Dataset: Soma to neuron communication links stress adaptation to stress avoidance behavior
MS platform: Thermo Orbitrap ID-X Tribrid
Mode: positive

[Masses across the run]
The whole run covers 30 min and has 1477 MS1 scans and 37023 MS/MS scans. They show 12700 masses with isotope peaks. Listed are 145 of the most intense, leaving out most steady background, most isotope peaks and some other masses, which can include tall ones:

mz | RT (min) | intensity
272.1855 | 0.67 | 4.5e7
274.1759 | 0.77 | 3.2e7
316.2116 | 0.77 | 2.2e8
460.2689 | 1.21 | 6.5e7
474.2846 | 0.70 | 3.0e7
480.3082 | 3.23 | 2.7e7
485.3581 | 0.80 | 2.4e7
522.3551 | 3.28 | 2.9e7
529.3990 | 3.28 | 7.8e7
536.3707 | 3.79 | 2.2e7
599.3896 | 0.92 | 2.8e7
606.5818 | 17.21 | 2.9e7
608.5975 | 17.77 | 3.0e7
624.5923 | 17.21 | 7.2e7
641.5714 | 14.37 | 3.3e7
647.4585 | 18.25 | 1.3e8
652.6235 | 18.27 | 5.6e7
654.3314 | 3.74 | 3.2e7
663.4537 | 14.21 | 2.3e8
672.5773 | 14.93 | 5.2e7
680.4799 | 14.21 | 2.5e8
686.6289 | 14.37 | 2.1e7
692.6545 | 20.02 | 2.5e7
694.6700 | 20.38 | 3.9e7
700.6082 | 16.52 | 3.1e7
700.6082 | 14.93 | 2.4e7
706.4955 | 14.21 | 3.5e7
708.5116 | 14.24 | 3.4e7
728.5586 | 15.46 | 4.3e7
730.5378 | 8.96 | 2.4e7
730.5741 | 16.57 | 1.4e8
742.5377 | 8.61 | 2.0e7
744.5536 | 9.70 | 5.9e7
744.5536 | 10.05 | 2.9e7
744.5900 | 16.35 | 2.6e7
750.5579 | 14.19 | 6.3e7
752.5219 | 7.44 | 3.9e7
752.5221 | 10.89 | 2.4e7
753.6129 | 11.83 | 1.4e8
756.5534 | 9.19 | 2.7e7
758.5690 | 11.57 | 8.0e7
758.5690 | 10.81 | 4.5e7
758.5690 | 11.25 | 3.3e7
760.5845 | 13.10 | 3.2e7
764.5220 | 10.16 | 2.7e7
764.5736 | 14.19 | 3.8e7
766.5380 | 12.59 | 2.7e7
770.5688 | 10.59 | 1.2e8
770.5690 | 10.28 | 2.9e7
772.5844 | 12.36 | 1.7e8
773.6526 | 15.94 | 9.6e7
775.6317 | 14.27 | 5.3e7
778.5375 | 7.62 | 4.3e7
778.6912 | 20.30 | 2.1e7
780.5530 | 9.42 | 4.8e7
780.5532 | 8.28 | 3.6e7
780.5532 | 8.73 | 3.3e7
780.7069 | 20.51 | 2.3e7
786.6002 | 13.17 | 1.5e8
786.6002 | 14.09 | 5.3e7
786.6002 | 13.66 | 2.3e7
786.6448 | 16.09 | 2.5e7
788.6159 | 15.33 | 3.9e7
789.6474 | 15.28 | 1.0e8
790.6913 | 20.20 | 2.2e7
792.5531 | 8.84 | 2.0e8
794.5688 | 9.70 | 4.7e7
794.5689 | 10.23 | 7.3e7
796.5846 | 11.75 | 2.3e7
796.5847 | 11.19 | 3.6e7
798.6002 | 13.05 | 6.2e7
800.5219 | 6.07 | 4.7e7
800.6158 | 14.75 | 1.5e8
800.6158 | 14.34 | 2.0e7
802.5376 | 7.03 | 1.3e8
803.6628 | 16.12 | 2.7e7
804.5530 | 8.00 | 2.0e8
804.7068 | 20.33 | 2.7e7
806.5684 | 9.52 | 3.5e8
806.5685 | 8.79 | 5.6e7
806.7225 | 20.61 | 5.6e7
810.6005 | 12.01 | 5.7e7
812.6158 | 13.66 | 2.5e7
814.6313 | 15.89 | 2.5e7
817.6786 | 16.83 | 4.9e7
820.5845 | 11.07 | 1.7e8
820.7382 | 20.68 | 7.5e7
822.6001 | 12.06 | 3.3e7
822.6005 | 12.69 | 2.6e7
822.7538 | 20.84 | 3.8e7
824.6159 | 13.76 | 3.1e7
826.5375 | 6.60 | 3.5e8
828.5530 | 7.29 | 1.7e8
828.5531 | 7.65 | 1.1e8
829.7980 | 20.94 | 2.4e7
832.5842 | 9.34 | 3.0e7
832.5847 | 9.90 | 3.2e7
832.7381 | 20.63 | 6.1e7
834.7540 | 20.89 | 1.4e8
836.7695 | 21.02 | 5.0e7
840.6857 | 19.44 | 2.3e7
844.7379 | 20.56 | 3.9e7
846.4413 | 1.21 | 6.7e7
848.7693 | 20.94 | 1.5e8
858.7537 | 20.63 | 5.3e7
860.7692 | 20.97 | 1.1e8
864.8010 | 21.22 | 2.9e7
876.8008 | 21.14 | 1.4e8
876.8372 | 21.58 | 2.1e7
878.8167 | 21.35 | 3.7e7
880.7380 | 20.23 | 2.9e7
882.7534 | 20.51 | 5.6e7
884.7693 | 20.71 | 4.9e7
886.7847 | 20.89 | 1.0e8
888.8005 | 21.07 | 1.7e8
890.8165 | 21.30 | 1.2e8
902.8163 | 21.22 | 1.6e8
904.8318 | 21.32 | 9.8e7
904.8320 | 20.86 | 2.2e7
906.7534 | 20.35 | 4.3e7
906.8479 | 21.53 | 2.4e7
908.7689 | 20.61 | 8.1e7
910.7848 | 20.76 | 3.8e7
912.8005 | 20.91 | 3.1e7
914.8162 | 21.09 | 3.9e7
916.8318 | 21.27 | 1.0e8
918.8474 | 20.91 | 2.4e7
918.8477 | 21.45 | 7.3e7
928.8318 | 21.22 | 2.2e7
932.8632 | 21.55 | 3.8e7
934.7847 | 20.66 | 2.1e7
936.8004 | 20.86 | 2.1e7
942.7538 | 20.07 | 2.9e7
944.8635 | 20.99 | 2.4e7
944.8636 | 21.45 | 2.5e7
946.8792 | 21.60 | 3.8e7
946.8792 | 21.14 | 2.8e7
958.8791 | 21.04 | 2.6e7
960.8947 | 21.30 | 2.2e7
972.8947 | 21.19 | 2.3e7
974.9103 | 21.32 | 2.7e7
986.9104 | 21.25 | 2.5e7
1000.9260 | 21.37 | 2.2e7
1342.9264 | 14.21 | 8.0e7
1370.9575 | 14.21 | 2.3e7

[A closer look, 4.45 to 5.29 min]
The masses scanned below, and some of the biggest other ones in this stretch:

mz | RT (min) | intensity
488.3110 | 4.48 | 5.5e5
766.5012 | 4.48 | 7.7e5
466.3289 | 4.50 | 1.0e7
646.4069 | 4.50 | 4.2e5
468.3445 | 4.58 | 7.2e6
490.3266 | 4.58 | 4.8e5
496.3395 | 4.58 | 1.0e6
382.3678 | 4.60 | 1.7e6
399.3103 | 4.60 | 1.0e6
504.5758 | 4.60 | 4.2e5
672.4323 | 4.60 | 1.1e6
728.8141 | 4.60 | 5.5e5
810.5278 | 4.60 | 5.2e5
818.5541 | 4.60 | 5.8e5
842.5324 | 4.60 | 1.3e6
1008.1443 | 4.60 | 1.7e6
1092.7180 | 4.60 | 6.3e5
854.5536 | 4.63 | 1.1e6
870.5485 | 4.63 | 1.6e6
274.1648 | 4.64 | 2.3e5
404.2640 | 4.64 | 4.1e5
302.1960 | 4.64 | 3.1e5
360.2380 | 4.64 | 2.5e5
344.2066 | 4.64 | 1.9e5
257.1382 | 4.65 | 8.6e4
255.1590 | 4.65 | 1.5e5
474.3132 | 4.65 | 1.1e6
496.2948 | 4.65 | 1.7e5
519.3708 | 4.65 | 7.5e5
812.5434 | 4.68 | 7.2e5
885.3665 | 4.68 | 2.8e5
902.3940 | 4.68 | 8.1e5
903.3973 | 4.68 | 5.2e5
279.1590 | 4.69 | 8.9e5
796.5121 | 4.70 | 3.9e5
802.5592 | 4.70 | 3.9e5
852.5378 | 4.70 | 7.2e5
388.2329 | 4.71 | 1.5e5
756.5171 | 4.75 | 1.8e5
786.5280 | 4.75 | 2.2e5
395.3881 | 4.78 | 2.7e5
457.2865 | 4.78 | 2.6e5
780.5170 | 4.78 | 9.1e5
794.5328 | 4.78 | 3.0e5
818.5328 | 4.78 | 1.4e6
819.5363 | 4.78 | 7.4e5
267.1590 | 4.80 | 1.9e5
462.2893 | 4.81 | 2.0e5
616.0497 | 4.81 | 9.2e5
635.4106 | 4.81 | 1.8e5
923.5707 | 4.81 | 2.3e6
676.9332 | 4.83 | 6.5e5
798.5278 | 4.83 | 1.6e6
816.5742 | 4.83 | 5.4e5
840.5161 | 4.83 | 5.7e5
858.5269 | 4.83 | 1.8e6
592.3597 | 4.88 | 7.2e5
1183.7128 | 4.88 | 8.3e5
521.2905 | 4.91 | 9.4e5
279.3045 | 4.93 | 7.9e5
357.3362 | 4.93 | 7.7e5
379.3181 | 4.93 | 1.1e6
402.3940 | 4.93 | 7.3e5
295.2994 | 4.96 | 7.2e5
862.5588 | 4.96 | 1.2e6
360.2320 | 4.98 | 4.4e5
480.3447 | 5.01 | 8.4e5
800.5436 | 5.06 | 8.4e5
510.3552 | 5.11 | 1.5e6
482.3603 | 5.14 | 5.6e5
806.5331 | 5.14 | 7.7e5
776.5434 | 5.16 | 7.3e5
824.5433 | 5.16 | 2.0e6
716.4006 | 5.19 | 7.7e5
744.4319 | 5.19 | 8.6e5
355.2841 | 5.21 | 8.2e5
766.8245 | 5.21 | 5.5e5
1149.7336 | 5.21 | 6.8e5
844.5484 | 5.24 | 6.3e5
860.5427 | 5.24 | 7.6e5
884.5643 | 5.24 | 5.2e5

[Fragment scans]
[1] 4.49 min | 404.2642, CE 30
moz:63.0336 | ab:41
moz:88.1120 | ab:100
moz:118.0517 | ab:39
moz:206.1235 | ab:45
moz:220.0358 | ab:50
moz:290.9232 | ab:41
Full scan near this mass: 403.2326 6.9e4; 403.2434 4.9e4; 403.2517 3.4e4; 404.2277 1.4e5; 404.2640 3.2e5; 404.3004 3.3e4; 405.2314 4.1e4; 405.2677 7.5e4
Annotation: Ion formula probably C20H38NO7+. A better scan would help confirm this. Much of the strong signal is not assigned to this ion.

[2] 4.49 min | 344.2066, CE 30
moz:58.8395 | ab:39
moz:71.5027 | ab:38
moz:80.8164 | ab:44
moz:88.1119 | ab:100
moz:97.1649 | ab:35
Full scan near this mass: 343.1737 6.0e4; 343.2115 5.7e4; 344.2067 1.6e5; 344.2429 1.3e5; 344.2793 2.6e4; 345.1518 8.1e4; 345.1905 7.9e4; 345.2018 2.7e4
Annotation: Ion formula probably C17H30NO6+. A better scan would help confirm this. Much of the strong signal is not assigned to this ion.

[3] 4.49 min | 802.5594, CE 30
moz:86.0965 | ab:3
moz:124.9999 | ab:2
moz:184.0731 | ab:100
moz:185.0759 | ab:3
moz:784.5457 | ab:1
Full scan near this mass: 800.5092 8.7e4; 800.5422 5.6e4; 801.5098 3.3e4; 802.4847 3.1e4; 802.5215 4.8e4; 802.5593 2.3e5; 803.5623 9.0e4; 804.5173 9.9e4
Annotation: Ion formula probably C43H81NO10P+.
Assigned peaks:
  184.0731 C5H15NO4P+

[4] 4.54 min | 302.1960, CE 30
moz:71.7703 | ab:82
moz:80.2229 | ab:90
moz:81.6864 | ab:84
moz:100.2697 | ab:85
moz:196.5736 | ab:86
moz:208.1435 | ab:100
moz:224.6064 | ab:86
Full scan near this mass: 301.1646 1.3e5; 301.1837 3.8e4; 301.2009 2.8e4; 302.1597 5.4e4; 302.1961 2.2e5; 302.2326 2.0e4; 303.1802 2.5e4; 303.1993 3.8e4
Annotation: Ion formula probably C15H28NO5+. A better scan would help confirm this. Much of the strong signal is not assigned to this ion.

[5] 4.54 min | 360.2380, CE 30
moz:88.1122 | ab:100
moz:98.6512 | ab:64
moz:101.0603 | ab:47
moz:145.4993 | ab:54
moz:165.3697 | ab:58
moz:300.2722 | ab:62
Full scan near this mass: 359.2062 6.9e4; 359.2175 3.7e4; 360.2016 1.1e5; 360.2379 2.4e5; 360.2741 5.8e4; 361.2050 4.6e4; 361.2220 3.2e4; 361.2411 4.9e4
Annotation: Ion formula probably C18H34NO6+. A better scan would help confirm this. Much of the strong signal is not assigned to this ion.

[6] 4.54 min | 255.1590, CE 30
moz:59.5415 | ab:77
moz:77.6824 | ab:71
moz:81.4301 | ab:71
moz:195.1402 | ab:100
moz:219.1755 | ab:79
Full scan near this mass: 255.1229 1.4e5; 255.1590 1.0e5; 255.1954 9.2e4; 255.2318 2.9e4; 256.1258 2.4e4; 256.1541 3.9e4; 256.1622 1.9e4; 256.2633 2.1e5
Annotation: Ion formula probably C14H23O4+. A better scan would help confirm this. Much of the strong signal is not assigned to this ion. The spectrum may be mixed.

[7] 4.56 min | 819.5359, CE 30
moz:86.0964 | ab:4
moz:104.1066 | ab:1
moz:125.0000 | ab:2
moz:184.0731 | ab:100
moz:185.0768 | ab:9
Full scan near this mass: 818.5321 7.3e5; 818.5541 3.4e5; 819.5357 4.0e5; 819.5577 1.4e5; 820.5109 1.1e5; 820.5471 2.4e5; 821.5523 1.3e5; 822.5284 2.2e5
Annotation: Probably PC 38:8;O, C46H76NO9P, as [M+H]+. The selected precursor is its M+1 isotope peak.

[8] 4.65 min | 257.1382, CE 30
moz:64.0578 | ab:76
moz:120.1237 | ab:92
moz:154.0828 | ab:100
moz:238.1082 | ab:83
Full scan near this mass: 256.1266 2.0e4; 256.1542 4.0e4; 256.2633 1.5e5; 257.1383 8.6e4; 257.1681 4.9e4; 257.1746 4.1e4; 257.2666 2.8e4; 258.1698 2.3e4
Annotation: Ion formula probably C13H21O5+. This ion alone may not settle the call. The spectrum may be mixed.

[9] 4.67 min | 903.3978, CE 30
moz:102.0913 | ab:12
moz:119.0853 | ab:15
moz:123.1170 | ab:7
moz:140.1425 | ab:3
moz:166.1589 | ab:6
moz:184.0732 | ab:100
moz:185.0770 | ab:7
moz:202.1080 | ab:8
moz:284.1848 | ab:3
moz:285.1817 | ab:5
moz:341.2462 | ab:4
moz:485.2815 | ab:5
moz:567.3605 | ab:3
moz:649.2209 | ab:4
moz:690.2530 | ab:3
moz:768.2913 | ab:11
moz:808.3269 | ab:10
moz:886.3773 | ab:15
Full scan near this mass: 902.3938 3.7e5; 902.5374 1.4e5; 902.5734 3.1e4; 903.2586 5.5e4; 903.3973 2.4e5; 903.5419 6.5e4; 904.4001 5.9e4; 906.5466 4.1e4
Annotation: By mass alone: 166.1589 C11H20N+, 123.1170 C9H15+, 119.0853 C9H11+, 102.0913 C5H12NO+.

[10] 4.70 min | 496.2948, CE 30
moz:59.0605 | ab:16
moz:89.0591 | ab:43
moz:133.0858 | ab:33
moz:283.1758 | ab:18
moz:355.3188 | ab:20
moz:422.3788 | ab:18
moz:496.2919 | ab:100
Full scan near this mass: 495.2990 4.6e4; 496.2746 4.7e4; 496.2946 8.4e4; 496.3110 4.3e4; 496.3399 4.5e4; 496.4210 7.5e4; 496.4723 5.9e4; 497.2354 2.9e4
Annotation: Ion formula probably C28H44NNaO3P+. This ion alone may not settle the call. The spectrum may be mixed.

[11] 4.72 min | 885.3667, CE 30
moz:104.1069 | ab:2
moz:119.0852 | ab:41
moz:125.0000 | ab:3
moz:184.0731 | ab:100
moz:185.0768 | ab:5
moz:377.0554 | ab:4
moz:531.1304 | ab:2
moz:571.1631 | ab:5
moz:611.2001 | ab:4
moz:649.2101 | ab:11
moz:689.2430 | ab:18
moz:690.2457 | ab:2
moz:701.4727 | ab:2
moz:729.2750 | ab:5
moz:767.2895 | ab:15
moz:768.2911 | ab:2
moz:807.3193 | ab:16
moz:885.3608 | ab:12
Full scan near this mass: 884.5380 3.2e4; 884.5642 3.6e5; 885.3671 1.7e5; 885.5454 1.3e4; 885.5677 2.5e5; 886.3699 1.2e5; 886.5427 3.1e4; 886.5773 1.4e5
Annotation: By mass alone: 119.0852 C9H11+. The spectrum may be mixed.

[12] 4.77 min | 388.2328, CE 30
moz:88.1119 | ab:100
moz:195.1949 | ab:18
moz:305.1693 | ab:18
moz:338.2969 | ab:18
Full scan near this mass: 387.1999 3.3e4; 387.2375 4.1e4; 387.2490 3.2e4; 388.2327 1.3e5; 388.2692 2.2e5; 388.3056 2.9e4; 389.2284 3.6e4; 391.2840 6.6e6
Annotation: Ion formula probably C19H34NO7+. This ion alone may not settle the call. The spectrum may be mixed.
Assigned peaks:
  88.1119 C5H14N+

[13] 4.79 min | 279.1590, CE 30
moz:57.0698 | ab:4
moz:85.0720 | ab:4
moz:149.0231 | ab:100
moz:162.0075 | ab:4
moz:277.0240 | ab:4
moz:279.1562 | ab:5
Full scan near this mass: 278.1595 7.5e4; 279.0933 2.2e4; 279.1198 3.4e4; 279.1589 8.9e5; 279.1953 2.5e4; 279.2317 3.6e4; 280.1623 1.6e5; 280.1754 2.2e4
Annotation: C16H23O4+; most likely C16H22O4 as [M+H]+. No structure assigned.
Assigned peaks:
  149.0231 C8H5O3+
  279.1562 C16H23O4+ precursor

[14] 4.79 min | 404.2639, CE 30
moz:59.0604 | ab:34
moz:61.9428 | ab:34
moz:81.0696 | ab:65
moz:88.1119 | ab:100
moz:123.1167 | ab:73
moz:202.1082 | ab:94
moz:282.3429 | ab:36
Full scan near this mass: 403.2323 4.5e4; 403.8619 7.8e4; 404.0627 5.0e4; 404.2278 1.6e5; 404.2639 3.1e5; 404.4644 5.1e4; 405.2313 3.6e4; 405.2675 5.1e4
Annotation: Ion formula probably C20H38NO7+. A better scan would help confirm this. The spectrum may be mixed.
Assigned peaks:
  81.0696 C6H9+
  88.1119 C5H14N+
  123.1167 C9H15+

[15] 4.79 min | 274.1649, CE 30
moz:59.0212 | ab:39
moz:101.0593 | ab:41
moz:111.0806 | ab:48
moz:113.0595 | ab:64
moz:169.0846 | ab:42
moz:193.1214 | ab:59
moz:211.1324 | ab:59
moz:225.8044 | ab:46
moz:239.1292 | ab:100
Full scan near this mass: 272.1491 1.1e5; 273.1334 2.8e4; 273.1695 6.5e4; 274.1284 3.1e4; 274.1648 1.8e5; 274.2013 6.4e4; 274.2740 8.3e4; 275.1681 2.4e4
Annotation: C13H24NO5+; most likely C13H20O5 as [M+NH4]+. No structure assigned.
Assigned peaks:
  101.0593 C5H9O2+
  111.0806 C7H11O+
  113.0595 C6H9O2+
  169.0846 C9H13O3+
  193.1214 C12H17O2+
  211.1324 C12H19O3+ (CH5NO2 lost)

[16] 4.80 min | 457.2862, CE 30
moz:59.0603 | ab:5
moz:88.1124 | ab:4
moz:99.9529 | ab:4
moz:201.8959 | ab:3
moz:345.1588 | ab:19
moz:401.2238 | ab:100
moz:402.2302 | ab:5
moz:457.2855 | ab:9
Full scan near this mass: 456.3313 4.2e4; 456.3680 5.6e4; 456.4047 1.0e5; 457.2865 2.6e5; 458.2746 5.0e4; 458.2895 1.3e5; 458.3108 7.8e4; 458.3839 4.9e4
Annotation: Ion formula probably C28H42O3P+. This ion alone may not settle the call.
Assigned peaks:
  401.2238 C24H34O3P+ (C4H8 lost)
  457.2855 C28H42O3P+ precursor

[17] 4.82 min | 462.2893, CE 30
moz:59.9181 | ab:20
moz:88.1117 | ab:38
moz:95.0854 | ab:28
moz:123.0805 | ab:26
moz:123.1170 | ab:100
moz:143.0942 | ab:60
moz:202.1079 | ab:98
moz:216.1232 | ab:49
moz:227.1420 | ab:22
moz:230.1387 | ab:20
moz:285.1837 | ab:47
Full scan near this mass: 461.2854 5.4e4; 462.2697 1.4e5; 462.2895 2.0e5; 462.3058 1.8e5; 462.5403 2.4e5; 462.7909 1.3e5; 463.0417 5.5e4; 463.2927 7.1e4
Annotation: By mass alone: 123.1170 C9H15+, 123.0805 C8H11O+, 95.0854 C7H11+, 88.1117 C5H14N+. The spectrum may be mixed.

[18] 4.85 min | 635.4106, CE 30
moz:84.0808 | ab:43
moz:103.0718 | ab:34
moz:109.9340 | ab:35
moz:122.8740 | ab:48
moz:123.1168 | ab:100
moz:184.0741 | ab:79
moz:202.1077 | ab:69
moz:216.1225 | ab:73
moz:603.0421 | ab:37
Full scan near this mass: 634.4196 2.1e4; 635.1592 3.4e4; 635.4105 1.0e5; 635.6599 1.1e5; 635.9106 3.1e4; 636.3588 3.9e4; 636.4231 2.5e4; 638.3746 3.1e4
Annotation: A weak lead: PC 24:2;O, C32H60NO9P, [M+H]+. The selected precursor is its M+1 isotope peak. The spectrum may be mixed.

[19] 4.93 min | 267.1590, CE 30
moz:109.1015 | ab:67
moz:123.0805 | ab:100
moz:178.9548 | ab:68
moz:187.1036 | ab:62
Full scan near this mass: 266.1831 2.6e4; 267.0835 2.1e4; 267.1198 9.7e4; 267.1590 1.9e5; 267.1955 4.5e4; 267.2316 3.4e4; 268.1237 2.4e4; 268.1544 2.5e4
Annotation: Composition C15H23O4+; not identified further.
Assigned peaks:
  109.1015 C8H13+
  123.0805 C8H11O+

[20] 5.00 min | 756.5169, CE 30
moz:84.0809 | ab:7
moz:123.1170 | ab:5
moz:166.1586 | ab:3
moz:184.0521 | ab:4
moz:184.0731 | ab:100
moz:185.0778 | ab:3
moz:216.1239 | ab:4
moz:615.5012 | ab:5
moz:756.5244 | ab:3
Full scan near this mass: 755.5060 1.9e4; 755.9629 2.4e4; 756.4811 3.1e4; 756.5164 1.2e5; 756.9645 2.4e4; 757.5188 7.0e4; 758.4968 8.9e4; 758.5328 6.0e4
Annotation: Composition C41H75NO9P+; not identified further.
Assigned peaks:
  84.0809 C5H10N+
  123.1170 C9H15+
  184.0731 C5H15NO4P+
  756.5244 C41H75NO9P+ precursor

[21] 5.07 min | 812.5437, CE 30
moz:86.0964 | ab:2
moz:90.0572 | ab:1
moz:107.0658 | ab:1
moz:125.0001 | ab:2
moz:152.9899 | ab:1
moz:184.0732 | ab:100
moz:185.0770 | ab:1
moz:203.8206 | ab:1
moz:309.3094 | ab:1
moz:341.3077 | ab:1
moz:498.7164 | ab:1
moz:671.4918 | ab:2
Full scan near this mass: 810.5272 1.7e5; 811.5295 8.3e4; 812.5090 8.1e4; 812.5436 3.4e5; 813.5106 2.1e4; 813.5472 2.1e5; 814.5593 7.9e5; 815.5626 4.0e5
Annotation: Composition C44H79NO10P+; not identified further.
Assigned peaks:
  184.0732 C5H15NO4P+

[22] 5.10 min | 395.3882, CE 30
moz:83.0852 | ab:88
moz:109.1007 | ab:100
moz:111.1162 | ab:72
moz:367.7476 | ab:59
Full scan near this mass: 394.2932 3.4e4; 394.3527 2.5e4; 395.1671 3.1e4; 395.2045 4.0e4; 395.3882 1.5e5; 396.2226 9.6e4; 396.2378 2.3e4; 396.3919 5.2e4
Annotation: Composition C26H51O2+; not identified further.
Assigned peaks:
  83.0852 C6H11+
  109.1007 C8H13+
  111.1162 C8H15+
Candidates for C26H50O2 [M+H]+, with the chance of each:
  [(Z)-octadec-9-enyl] octanoate, CCCCCCCCC=CCCCCCCCCOC(=O)CCCCCCC (10%)
  CCCCCC=CCCCOC(=O)CCCCCCCCCCCCCCC (in silico) (5%)
  6-henicosyloxan-2-one, CCCCCCCCCCCCCCCCCCCCCC1CCCC(=O)O1 (4%)
  [(Z)-octadec-9-enyl] 6-methylheptanoate, CCCCCCCCC=CCCCCCCCCOC(=O)CCCCC(C)C (4%)
  6-hydroxyhexacos-8-en-3-one, CCCCCCCCCCCCCCCCCC=CCC(O)CCC(=O)CC (4%)
  something else (73%)

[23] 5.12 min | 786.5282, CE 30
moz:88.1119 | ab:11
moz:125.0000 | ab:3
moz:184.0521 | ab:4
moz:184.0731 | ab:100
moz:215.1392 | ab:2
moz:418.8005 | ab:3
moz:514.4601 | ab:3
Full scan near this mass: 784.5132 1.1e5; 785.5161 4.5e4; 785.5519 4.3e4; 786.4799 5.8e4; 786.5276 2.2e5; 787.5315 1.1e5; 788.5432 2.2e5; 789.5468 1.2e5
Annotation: Composition C42H77NO10P+; not identified further.
Assigned peaks:
  88.1119 C5H14N+
  184.0731 C5H15NO4P+

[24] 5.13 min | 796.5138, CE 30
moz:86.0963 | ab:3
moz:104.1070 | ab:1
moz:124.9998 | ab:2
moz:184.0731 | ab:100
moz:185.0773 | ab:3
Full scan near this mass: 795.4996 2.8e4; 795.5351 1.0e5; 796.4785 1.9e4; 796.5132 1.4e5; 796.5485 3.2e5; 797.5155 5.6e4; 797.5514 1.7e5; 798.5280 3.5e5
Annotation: Composition C43H75NO10P+; not identified further. Likely class: Glycerophospholipids.
Assigned peaks:
  184.0731 C5H15NO4P+
Candidates for C43H75NO10P [M]+, with the chance of each:
  CCCc1cc(C)c(CCCCCCCCC(=O)OCC(COP(=O)(O)OCC[N+](C)(C)C)OC(=O)CCCCCCCCc2oc(CCC)c(C)c2C)o1 (in silico) (6%)
  CCCc1cc(C)c(CCCCCCCCC(=O)OC(COC(=O)CCCCCCCCc2oc(CCC)c(C)c2C)COP(=O)(O)OCC[N+](C)(C)C)o1 (in silico) (5%)
  something else (89%)

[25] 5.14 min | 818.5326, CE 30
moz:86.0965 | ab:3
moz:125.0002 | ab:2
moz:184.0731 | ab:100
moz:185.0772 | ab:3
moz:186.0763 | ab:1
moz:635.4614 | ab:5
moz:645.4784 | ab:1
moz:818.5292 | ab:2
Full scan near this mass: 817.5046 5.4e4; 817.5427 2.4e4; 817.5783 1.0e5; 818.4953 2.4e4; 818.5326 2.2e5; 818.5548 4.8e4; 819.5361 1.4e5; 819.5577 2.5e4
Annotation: Lipid PC 38:8;O (C46H76NO9P, [M+H]+); chains and positions are not fixed.
Assigned peaks:
  184.0731 C5H15NO4P+
  818.5292 C46H77NO9P+ precursor

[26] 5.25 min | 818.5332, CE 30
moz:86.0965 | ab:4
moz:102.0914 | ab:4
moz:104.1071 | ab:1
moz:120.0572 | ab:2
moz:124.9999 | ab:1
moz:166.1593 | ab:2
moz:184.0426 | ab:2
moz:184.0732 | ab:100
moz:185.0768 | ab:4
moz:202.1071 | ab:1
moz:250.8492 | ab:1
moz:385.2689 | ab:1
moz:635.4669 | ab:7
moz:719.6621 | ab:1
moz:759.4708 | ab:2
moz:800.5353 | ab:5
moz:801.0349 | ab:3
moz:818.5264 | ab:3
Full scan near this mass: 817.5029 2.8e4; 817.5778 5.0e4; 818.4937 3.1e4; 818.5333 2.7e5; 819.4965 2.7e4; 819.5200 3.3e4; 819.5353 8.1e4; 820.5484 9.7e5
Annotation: Ion formula probably C46H77NO9P+. This ion alone may not settle the call.
Assigned peaks:
  102.0914 C5H12NO+
  184.0732 C5H15NO4P+
  635.4669 C41H63O5+
  818.5264 C46H77NO9P+ precursor

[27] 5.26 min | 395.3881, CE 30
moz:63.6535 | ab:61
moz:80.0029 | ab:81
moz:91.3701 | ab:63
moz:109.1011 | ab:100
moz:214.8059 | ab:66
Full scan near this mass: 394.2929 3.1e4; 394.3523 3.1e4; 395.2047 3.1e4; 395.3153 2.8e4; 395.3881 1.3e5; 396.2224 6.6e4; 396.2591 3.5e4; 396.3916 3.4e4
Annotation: Composition C26H51O2+; not identified further. A better scan would help confirm this. Much of the strong signal is not assigned to this ion. The spectrum may be mixed.

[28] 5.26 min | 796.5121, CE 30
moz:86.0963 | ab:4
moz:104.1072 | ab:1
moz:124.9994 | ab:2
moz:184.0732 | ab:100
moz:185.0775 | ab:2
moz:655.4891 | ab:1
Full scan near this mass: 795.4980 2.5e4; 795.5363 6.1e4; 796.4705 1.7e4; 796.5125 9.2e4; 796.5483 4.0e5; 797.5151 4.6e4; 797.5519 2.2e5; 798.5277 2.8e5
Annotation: Composition C43H75NO10P+; not identified further.
Assigned peaks:
  184.0732 C5H15NO4P+
Candidates for C43H75NO10P [M]+, with the chance of each:
  CCCc1cc(C)c(CCCCCCCCC(=O)OCC(COP(=O)(O)OCC[N+](C)(C)C)OC(=O)CCCCCCCCc2oc(CCC)c(C)c2C)o1 (in silico) (6%)
  CCCc1cc(C)c(CCCCCCCCC(=O)OC(COC(=O)CCCCCCCCc2oc(CCC)c(C)c2C)COP(=O)(O)OCC[N+](C)(C)C)o1 (in silico) (5%)
  something else (89%)

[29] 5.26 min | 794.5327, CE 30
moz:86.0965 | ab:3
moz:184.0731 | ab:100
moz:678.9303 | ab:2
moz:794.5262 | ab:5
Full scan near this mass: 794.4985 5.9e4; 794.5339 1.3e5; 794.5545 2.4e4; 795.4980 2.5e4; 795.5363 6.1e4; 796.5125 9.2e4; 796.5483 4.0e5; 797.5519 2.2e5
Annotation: A weak lead: PC 36:6;O, C44H76NO9P, [M+H]+.
Assigned peaks:
  184.0731 C5H15NO4P+
  794.5262 C44H77NO9P+ precursor

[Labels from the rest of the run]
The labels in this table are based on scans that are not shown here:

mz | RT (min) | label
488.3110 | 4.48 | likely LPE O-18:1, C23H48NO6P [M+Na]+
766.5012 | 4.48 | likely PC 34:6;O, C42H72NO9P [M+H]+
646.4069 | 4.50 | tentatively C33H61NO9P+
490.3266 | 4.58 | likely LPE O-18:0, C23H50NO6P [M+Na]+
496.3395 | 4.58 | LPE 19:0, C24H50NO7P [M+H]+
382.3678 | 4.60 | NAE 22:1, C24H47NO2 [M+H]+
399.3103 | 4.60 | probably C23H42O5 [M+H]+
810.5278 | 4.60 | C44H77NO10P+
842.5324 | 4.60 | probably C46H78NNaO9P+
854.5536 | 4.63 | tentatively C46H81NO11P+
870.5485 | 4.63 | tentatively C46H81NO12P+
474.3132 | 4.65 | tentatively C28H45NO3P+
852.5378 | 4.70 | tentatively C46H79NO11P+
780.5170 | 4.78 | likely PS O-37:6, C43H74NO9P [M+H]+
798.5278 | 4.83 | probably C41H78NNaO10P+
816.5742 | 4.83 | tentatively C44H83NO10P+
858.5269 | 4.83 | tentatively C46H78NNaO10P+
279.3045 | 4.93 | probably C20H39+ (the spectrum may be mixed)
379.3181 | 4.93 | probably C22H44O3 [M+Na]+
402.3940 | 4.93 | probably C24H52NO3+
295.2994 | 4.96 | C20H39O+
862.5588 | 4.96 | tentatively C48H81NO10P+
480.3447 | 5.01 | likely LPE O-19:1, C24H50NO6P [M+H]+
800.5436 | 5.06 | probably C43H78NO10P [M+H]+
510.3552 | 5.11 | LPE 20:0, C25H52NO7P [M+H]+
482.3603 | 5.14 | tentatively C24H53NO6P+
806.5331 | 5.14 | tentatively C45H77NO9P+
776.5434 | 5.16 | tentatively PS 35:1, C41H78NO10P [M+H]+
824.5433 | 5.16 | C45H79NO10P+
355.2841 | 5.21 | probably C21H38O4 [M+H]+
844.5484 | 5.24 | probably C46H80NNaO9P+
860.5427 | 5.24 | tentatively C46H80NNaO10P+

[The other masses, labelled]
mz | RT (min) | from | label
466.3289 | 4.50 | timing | probably [M+H]+ of the molecule that gives 488.3110 (likely LPE O-18:1)
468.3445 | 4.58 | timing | probably [M+H]+ of the molecule that gives 490.3266 (likely LPE O-18:0)
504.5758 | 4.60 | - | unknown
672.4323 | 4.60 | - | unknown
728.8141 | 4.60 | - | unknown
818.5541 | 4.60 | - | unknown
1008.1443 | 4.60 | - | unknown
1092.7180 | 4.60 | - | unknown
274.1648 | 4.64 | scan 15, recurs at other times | probably C13H20O5 [M+NH4]+ (perhaps background, or a peak's tail)
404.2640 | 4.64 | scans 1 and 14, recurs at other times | tentatively C20H38NO7+ (the spectrum may be mixed) (perhaps background, or a peak's tail)
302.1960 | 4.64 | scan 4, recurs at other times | tentatively C15H28NO5+ (the spectrum may be mixed) (perhaps background, or a peak's tail)
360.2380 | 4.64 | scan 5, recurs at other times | tentatively C18H34NO6+ (the spectrum may be mixed) (perhaps background, or a peak's tail)
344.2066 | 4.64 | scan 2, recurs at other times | tentatively C17H30NO6+ (the spectrum may be mixed) (perhaps background, or a peak's tail)
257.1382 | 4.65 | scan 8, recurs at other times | tentatively C13H21O5+ (the spectrum may be mixed) (perhaps background, or a peak's tail)
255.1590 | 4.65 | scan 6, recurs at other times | tentatively C14H23O4+ (the spectrum may be mixed) (perhaps background, or a peak's tail)
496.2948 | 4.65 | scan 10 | tentatively C28H44NNaO3P+ (the spectrum may be mixed)
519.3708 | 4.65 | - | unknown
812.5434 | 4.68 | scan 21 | C44H79NO10P+
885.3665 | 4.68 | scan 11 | unknown
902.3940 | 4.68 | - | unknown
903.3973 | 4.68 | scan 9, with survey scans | probably an isotope peak of 902.3940
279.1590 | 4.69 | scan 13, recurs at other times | probably C16H22O4 [M+H]+ (perhaps background, or a peak's tail)
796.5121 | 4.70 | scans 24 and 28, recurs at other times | C43H75NO10P+ (perhaps background, or a peak's tail)
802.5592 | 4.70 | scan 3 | tentatively C43H81NO10P+
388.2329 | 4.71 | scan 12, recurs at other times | tentatively C19H34NO7+ (the spectrum may be mixed) (perhaps background, or a peak's tail)
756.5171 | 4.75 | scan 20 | C41H75NO9P+
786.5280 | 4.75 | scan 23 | C42H77NO10P+
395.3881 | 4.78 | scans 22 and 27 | C26H51O2+
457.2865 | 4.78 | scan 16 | tentatively C28H42O3P+
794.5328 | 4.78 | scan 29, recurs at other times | tentatively PC 36:6;O, C44H76NO9P [M+H]+ (perhaps background, or a peak's tail)
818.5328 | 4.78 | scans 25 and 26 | PC 38:8;O, C46H76NO9P [M+H]+
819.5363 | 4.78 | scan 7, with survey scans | probably an isotope peak of 818.5328
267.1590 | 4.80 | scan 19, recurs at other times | C15H23O4+ (perhaps background, or a peak's tail)
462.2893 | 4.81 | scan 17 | unknown
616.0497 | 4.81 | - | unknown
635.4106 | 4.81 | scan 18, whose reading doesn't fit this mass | unknown
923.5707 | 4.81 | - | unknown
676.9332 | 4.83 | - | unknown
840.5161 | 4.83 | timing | probably [M+Na]+ of the molecule that gives 818.5328 (PC 38:8;O)
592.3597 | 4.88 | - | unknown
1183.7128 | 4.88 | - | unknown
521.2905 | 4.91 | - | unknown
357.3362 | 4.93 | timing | probably [M+H]+ of the molecule that gives 379.3181 (C22H44O3)
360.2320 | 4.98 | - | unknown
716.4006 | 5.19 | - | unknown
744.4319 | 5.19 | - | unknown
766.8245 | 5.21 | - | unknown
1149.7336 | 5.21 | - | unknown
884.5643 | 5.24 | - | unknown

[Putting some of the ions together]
- At 4.48 min, 2 masses probably come from one molecule, likely LPE O-18:1 (C23H48NO6P): 488.3110 [M+Na]+ and 466.3289 [M+H]+.
- At 4.58 min, 2 masses probably come from one molecule, likely LPE O-18:0 (C23H50NO6P): 490.3266 [M+Na]+ and 468.3445 [M+H]+.
- At 4.78 min, 2 masses probably come from one molecule, PC 38:8;O (C46H76NO9P): 818.5328 [M+H]+ and 840.5161 [M+Na]+.
- At 4.93 min, 2 masses probably come from one molecule, C22H44O3: 379.3181 [M+Na]+ and 357.3362 [M+H]+.